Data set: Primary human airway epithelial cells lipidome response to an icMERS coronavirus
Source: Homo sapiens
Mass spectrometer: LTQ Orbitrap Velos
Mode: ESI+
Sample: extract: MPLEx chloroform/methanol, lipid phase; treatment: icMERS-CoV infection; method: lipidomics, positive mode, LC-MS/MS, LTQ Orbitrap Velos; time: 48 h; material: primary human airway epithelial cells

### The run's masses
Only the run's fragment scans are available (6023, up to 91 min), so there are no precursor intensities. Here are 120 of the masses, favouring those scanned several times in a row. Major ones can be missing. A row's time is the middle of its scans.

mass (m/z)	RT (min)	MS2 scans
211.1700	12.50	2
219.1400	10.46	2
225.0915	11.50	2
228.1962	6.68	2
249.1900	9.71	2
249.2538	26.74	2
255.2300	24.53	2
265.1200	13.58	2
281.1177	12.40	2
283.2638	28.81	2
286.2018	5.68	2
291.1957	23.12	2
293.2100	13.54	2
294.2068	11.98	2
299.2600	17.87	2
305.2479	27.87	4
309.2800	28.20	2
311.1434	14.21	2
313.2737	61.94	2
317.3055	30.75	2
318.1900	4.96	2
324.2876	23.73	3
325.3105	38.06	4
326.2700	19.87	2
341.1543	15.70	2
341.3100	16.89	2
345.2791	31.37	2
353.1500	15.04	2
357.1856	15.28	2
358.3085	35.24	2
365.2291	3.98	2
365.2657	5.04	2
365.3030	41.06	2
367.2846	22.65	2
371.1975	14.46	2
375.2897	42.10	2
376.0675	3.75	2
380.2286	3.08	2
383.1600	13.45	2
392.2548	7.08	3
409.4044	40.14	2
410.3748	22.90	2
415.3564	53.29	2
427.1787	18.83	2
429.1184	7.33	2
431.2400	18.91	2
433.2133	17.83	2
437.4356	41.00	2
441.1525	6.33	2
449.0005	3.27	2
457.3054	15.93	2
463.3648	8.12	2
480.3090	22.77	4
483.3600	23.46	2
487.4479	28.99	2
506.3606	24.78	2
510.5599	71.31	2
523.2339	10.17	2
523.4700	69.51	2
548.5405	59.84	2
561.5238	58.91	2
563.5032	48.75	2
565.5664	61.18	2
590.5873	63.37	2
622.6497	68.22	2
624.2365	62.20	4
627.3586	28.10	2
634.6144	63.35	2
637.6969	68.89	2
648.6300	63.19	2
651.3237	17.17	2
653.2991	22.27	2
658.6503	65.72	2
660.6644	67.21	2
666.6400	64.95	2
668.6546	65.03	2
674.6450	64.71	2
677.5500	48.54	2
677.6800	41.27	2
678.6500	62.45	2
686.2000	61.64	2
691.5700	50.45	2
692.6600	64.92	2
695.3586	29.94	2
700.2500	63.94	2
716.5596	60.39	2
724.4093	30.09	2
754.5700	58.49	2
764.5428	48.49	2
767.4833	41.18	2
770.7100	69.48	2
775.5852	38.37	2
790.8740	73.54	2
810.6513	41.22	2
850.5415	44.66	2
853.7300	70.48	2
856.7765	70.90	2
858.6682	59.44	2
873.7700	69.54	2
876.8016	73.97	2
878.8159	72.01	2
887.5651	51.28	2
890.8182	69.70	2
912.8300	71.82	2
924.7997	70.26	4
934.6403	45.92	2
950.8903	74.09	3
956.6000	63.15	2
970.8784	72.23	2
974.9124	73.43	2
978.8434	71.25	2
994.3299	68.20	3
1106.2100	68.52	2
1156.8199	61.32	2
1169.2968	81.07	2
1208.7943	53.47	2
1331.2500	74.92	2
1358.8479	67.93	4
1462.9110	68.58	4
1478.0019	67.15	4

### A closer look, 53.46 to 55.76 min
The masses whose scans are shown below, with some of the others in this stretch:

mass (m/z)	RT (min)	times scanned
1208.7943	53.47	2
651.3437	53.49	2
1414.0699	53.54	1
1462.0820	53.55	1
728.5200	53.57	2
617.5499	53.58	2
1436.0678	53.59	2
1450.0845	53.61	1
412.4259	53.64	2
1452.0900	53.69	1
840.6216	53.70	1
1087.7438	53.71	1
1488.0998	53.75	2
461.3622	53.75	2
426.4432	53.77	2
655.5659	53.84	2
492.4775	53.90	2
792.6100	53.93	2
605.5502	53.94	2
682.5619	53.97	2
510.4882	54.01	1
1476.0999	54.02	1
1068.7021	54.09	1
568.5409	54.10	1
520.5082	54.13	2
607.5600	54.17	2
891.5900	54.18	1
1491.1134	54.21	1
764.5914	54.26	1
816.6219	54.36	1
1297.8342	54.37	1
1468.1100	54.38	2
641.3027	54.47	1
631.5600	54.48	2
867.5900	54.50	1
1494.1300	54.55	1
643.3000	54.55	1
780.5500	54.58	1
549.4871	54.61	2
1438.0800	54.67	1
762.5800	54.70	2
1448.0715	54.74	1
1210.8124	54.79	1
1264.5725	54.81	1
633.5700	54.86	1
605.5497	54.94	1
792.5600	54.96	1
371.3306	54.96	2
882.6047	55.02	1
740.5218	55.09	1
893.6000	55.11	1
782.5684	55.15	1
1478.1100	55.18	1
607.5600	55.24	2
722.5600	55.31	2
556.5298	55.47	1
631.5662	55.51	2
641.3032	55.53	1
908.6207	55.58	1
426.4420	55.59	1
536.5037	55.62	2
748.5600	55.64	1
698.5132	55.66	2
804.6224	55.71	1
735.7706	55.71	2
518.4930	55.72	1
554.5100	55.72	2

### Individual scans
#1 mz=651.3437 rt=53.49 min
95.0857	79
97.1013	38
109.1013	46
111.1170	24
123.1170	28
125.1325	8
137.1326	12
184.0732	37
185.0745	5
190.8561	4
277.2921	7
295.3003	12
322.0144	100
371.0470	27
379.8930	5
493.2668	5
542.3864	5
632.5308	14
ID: Low-mass fragments fit 137.1326 C10H17+, 125.1325 C9H17+, 123.1170 C9H15+, 111.1170 C8H15+, 109.1013 C8H13+, 97.1013 C7H13+, 95.0857 C7H11+. Formula candidates: C30H56N2O9PS+ 0.09. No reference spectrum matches.

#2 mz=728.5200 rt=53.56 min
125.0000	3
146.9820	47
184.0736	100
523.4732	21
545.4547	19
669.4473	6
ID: Best ion formula, uncertain: C38H76NNaO8P+. Confidence 0.87.
Annotated peaks:
- 146.9820: C2H5NaO4P+
- 669.4473: C35H67NaO8P+ (loss of C3H9N)

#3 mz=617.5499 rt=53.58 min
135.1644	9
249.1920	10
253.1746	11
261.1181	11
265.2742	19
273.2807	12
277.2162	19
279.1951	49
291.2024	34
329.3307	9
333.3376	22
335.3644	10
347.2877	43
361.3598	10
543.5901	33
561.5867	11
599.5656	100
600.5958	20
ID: Best ion formula, uncertain: C40H73O4+.

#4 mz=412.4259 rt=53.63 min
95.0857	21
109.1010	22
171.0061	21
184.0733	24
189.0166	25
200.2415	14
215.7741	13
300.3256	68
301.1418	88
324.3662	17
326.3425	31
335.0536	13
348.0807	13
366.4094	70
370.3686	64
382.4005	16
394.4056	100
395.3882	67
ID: Low-mass fragments fit 109.1010 C8H13+, 95.0857 C7H11+. No confident formula. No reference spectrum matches.

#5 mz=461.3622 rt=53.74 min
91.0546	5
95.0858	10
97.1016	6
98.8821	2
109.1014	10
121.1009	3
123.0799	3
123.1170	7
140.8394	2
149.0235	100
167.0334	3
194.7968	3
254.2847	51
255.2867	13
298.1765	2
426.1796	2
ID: Best ion formula, uncertain: C29H49O4+. Confidence 0.65.
Annotated peaks:
- 91.0546: C7H7+
- 95.0858: C7H11+
- 97.1016: C7H13+
- 109.1014: C8H13+
- 123.1170: C9H15+
- 149.0235: C8H5O3+

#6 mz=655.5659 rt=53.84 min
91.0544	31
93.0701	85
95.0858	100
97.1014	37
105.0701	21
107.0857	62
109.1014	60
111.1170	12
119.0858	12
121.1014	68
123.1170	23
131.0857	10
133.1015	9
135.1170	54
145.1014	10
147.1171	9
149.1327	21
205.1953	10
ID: Ion C43H75O4+, likely [M+H-H2O]+ of C43H76O5; structure open. Confidence 0.75.
Annotated peaks:
- 91.0544: C7H7+
- 93.0701: C7H9+
- 95.0858: C7H11+
- 97.1014: C7H13+
- 105.0701: C8H9+
- 107.0857: C8H11+
- 109.1014: C8H13+
- 111.1170: C8H15+
- 119.0858: C9H11+
- 121.1014: C9H13+
- 123.1170: C9H15+
- 131.0857: C10H11+
- 133.1015: C10H13+
- 135.1170: C10H15+
- 145.1014: C11H13+
- 147.1171: C11H15+
- 149.1327: C11H17+
- 205.1953: C15H25+

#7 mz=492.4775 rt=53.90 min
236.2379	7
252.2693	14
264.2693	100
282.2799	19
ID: The fragments point to ceramide: Cer 18:1;O2/14:0, C32H63NO3, [M+H-H2O]+.
Annotated peaks:
- 236.2379: C16H30N+
- 252.2693: C17H34N+
- 264.2693: C18H34N+
- 282.2799: C18H36NO+

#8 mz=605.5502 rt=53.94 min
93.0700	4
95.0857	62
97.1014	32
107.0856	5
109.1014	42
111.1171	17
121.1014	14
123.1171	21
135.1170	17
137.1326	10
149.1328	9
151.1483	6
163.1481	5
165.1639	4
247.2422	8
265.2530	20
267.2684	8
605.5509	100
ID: Ion C39H73O4+, likely [M+H-H2O]+ of C39H74O5; structure open. Confidence 0.95.
Annotated peaks:
- 93.0700: C7H9+
- 95.0857: C7H11+
- 97.1014: C7H13+
- 107.0856: C8H11+
- 109.1014: C8H13+
- 111.1171: C8H15+
- 121.1014: C9H13+
- 123.1171: C9H15+
- 135.1170: C10H15+
- 137.1326: C10H17+
- 149.1328: C11H17+
- 151.1483: C11H19+
- 163.1481: C12H19+
- 165.1639: C12H21+
- 247.2422: C18H31+
- 265.2530: C18H33O+
- 267.2684: C18H35O+
- 605.5509: precursor

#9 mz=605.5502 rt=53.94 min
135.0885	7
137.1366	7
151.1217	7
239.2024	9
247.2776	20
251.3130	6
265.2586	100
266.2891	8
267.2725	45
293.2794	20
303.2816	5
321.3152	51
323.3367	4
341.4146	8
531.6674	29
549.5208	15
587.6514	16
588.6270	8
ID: Best ion formula, uncertain: C39H73O4+.

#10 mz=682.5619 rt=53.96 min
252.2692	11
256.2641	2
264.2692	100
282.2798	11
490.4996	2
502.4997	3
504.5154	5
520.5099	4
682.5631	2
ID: Likely the lipid HexCer 34:1;O2 (C40H77NO8, [M+H-H2O]+). Confidence 0.73.
Annotated peaks:
- 252.2692: C17H34N+
- 264.2692: C18H34N+
- 282.2798: C18H36NO+
- 504.5154: C34H66NO+
- 520.5099: C34H66NO2+
- 682.5631: precursor

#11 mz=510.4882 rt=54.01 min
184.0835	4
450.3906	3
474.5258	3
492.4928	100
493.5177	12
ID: Best ion formula, uncertain: C32H64NO3+. Another ion of the same compound would help confirm this.

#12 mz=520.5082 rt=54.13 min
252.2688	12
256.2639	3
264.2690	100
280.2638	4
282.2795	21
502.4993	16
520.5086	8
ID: Lipid: Cer 18:1;O2/16:0 (C34H67NO3, [M+H-H2O]+).
Annotated peaks:
- 252.2688: C17H34N+
- 264.2690: C18H34N+
- 280.2638: C18H34NO+
- 282.2795: C18H36NO+
- 502.4993: C34H64NO+ (loss of H2O)
- 520.5086: precursor

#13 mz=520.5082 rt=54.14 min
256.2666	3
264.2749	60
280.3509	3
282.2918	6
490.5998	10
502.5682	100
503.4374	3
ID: Ion formula C34H66NO2+; adduct and structure open. A better scan would help confirm this. Some main peaks are unassigned, so the spectrum may be mixed.

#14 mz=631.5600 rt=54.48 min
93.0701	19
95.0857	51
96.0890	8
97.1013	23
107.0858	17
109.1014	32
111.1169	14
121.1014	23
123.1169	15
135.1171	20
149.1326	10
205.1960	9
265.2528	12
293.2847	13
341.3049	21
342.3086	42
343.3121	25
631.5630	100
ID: Low-mass fragments fit 149.1326 C11H17+, 135.1171 C10H15+, 123.1169 C9H15+, 121.1014 C9H13+, 111.1169 C8H15+, 109.1014 C8H13+, 107.0858 C8H11+, 97.1013 C7H13+, 95.0857 C7H11+, 93.0701 C7H9+. No confident formula. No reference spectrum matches.

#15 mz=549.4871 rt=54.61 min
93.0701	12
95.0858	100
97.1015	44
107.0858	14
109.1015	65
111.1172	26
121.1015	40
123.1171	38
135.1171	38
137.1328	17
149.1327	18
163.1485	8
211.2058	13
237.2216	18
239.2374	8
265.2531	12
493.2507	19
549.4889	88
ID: Ion C35H65O4+, likely [M+H-H2O]+ of C35H66O5; structure open. Confidence 0.92.
Annotated peaks:
- 93.0701: C7H9+
- 95.0858: C7H11+
- 97.1015: C7H13+
- 107.0858: C8H11+
- 109.1015: C8H13+
- 111.1172: C8H15+
- 121.1015: C9H13+
- 123.1171: C9H15+
- 135.1171: C10H15+
- 137.1328: C10H17+
- 149.1327: C11H17+
- 163.1485: C12H19+
- 211.2058: C14H27O+
- 237.2216: C16H29O+
- 239.2374: C16H31O+
- 265.2531: C18H33O+
- 549.4889: precursor

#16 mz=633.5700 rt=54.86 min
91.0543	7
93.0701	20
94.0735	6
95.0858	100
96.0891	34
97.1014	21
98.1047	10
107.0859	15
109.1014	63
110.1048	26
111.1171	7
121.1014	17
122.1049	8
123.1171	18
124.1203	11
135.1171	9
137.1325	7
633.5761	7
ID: Low-mass fragments fit 137.1325 C10H17+, 135.1171 C10H15+, 123.1171 C9H15+, 121.1014 C9H13+, 111.1171 C8H15+, 109.1014 C8H13+, 107.0859 C8H11+, 97.1014 C7H13+, 95.0858 C7H11+, 93.0701 C7H9+, 91.0543 C7H7+. No confident formula. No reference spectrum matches.

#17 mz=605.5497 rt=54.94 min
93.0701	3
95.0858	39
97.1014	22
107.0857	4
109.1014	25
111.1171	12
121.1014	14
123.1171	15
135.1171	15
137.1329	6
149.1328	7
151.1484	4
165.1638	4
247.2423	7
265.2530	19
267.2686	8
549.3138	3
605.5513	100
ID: Ion formula C39H73O4+; adduct and structure open. Confidence 1.00.
Annotated peaks:
- 93.0701: C7H9+
- 95.0858: C7H11+
- 97.1014: C7H13+
- 107.0857: C8H11+
- 109.1014: C8H13+
- 111.1171: C8H15+
- 121.1014: C9H13+
- 123.1171: C9H15+
- 135.1171: C10H15+
- 137.1329: C10H17+
- 149.1328: C11H17+
- 151.1484: C11H19+
- 165.1638: C12H21+
- 247.2423: C18H31+
- 265.2530: C18H33O+
- 267.2686: C18H35O+
- 605.5513: precursor

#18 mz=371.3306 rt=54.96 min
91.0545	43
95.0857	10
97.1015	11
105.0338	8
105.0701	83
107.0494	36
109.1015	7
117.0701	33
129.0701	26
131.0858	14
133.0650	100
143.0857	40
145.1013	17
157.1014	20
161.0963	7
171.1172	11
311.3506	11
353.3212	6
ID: Best ion formula, uncertain: C26H43O+. Confidence 0.78.
Annotated peaks:
- 91.0545: C7H7+
- 95.0857: C7H11+
- 97.1015: C7H13+
- 105.0338: C7H5O+
- 105.0701: C8H9+
- 107.0494: C7H7O+
- 109.1015: C8H13+
- 117.0701: C9H9+
- 129.0701: C10H9+
- 131.0858: C10H11+
- 133.0650: C9H9O+
- 143.0857: C11H11+
- 145.1013: C11H13+
- 157.1014: C12H13+
- 161.0963: C11H13O+
- 171.1172: C13H15+
- 353.3212: C26H41+ (loss of H2O)

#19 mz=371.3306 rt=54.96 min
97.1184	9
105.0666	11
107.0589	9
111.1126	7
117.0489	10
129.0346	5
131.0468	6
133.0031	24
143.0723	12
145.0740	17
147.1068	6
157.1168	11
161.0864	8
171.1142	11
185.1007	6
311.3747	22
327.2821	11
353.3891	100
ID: Best ion formula, uncertain: C26H43O+. A better scan would help confirm this. Some main peaks are unassigned, so the spectrum may be mixed.

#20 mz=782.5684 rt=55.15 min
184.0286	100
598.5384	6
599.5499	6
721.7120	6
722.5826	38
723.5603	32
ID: Ion C44H81NO8P+, likely [M+H]+ of C44H80NO8P; structure open. A better scan would help confirm this. Confidence 0.75.
Annotated peaks:
- 184.0286: C8H9O3P+•
- 723.5603: C42H78NO6P+•

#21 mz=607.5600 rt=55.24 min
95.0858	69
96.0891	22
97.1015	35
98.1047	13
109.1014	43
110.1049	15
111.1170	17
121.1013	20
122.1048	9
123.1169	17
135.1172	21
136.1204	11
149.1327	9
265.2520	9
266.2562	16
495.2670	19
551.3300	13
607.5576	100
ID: Low-mass fragments fit 149.1327 C11H17+, 135.1172 C10H15+, 123.1169 C9H15+, 121.1013 C9H13+, 111.1170 C8H15+, 109.1014 C8H13+, 97.1015 C7H13+, 95.0858 C7H11+. No confident formula. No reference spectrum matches.

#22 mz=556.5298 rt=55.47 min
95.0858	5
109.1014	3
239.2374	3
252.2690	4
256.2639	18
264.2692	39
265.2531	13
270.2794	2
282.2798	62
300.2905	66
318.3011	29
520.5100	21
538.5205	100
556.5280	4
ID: Ion C34H70NO4+, likely [M+H]+ of C34H69NO4; structure open. Confidence 0.98.
Annotated peaks:
- 95.0858: C7H11+
- 252.2690: C17H34N+
- 256.2639: C16H34NO+
- 264.2692: C18H34N+
- 265.2531: C18H33O+
- 282.2798: C18H36NO+
- 300.2905: C18H38NO2+
- 318.3011: C18H40NO3+
- 520.5100: C34H66NO2+ (loss of 2 H2O)
- 538.5205: C34H68NO3+ (loss of H2O)
- 556.5280: precursor

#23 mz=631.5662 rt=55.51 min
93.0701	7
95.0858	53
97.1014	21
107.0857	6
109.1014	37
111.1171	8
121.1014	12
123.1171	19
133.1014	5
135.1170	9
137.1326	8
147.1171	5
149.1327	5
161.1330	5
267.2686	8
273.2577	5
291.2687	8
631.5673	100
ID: Ion C41H75O4+, likely [M+H-H2O]+ of C41H76O5; structure open. Confidence 0.88.
Annotated peaks:
- 93.0701: C7H9+
- 95.0858: C7H11+
- 97.1014: C7H13+
- 107.0857: C8H11+
- 109.1014: C8H13+
- 111.1171: C8H15+
- 121.1014: C9H13+
- 123.1171: C9H15+
- 133.1014: C10H13+
- 135.1170: C10H15+
- 137.1326: C10H17+
- 147.1171: C11H15+
- 149.1327: C11H17+
- 161.1330: C12H17+
- 267.2686: C18H35O+
- 273.2577: C20H33+
- 291.2687: C20H35O+
- 631.5673: precursor

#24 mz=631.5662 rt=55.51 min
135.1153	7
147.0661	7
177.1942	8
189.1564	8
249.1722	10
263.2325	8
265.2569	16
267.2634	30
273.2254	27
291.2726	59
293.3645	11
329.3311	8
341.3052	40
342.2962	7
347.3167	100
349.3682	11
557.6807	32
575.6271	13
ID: Best ion formula, uncertain: C41H75O4+.

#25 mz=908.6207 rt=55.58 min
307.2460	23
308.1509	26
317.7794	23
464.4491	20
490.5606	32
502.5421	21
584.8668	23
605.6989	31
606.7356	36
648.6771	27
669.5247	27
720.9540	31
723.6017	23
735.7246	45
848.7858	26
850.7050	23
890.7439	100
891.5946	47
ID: Neutral losses: NH3 to 891.5946. No confident formula. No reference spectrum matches.

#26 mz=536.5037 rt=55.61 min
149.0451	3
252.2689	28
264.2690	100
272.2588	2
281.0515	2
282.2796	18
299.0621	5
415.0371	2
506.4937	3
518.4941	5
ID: ceramide; Cer 18:1;O2/16:1; C34H65NO3; [M+H]+.
Annotated peaks:
- 252.2689: C17H34N+
- 264.2690: C18H34N+
- 282.2796: C18H36NO+
- 518.4941: C34H64NO2+ (loss of H2O)

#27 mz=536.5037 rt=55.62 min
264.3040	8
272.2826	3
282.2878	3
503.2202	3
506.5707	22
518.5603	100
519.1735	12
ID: Ion formula C34H66NO3+; adduct and structure open. A better scan would help confirm this. Some main peaks are unassigned, so the spectrum may be mixed.

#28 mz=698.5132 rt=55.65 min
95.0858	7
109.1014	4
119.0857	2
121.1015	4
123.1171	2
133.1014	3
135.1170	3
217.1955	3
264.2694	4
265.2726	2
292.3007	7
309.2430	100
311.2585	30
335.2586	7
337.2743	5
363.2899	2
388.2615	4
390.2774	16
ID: Ion formula C39H73NO7P+; adduct and structure open. Confidence 1.00.
Annotated peaks:
- 95.0858: C7H11+
- 109.1014: C8H13+
- 292.3007: C20H38N+
- 309.2430: C19H33O3+
- 311.2585: C19H35O3+
- 335.2586: C21H35O3+
- 337.2743: C21H37O3+
- 390.2774: C20H41NO4P+

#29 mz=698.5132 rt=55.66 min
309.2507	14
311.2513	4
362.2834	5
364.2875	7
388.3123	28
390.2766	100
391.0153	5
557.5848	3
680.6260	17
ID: Ion formula C39H73NO7P+; adduct and structure open. A better scan would help confirm this. Confidence 0.98.
Annotated peaks:
- 390.2766: C20H41NO4P+

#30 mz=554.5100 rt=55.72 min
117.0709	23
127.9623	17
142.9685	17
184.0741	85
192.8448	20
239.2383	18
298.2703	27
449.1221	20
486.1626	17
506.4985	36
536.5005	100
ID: Neutral losses: H2O to 536.5005. Low-mass fragments fit 117.0709 C9H9+. No confident formula. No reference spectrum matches.

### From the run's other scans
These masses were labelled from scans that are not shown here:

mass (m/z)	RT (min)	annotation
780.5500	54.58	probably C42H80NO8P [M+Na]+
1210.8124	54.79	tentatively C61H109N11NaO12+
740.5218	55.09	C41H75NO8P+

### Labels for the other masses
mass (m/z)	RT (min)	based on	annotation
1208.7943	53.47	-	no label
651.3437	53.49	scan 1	no label
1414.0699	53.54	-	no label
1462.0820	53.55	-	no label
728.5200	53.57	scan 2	tentatively C38H76NNaO8P+
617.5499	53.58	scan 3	tentatively C40H73O4+
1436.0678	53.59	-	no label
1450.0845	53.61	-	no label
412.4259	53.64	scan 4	no label
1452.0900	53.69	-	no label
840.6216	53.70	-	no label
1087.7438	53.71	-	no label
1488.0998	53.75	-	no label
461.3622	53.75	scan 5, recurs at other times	tentatively C29H49O4+ (perhaps background, or a peak's tail)
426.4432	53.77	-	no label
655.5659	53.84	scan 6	probably C43H76O5 [M+H-H2O]+
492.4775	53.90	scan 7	Cer 18:1;O2/14:0, C32H63NO3 [M+H-H2O]+
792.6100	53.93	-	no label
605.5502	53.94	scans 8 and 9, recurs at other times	probably C39H74O5 [M+H-H2O]+ (perhaps background, or a peak's tail)
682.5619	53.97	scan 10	likely HexCer 34:1;O2, C40H77NO8 [M+H-H2O]+
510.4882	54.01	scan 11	tentatively C32H64NO3+
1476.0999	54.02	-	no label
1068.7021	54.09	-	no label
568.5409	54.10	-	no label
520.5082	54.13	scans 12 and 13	Cer 18:1;O2/16:0, C34H67NO3 [M+H-H2O]+
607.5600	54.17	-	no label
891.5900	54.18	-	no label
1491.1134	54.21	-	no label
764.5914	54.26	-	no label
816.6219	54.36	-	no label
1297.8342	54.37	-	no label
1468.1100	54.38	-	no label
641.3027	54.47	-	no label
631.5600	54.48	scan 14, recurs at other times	no label (perhaps background, or a peak's tail)
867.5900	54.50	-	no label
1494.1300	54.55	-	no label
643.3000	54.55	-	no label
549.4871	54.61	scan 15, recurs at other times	probably C35H66O5 [M+H-H2O]+ (perhaps background, or a peak's tail)
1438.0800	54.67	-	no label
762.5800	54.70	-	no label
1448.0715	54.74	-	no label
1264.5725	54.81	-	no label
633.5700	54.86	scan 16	no label
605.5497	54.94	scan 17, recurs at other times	C39H73O4+ (perhaps background, or a peak's tail)
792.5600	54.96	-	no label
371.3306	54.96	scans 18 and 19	tentatively C26H43O+
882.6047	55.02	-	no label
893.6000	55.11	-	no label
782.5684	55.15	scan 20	probably C44H80NO8P [M+H]+
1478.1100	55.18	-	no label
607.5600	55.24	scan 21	no label
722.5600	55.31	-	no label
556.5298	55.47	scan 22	probably C34H69NO4 [M+H]+
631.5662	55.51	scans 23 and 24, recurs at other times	probably C41H76O5 [M+H-H2O]+ (perhaps background, or a peak's tail)
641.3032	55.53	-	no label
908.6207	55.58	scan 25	no label
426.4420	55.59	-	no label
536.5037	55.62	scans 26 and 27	Cer 18:1;O2/16:1, C34H65NO3 [M+H]+
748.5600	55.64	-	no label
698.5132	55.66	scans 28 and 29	C39H73NO7P+
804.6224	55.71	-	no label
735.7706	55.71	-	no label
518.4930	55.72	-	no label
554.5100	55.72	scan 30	no label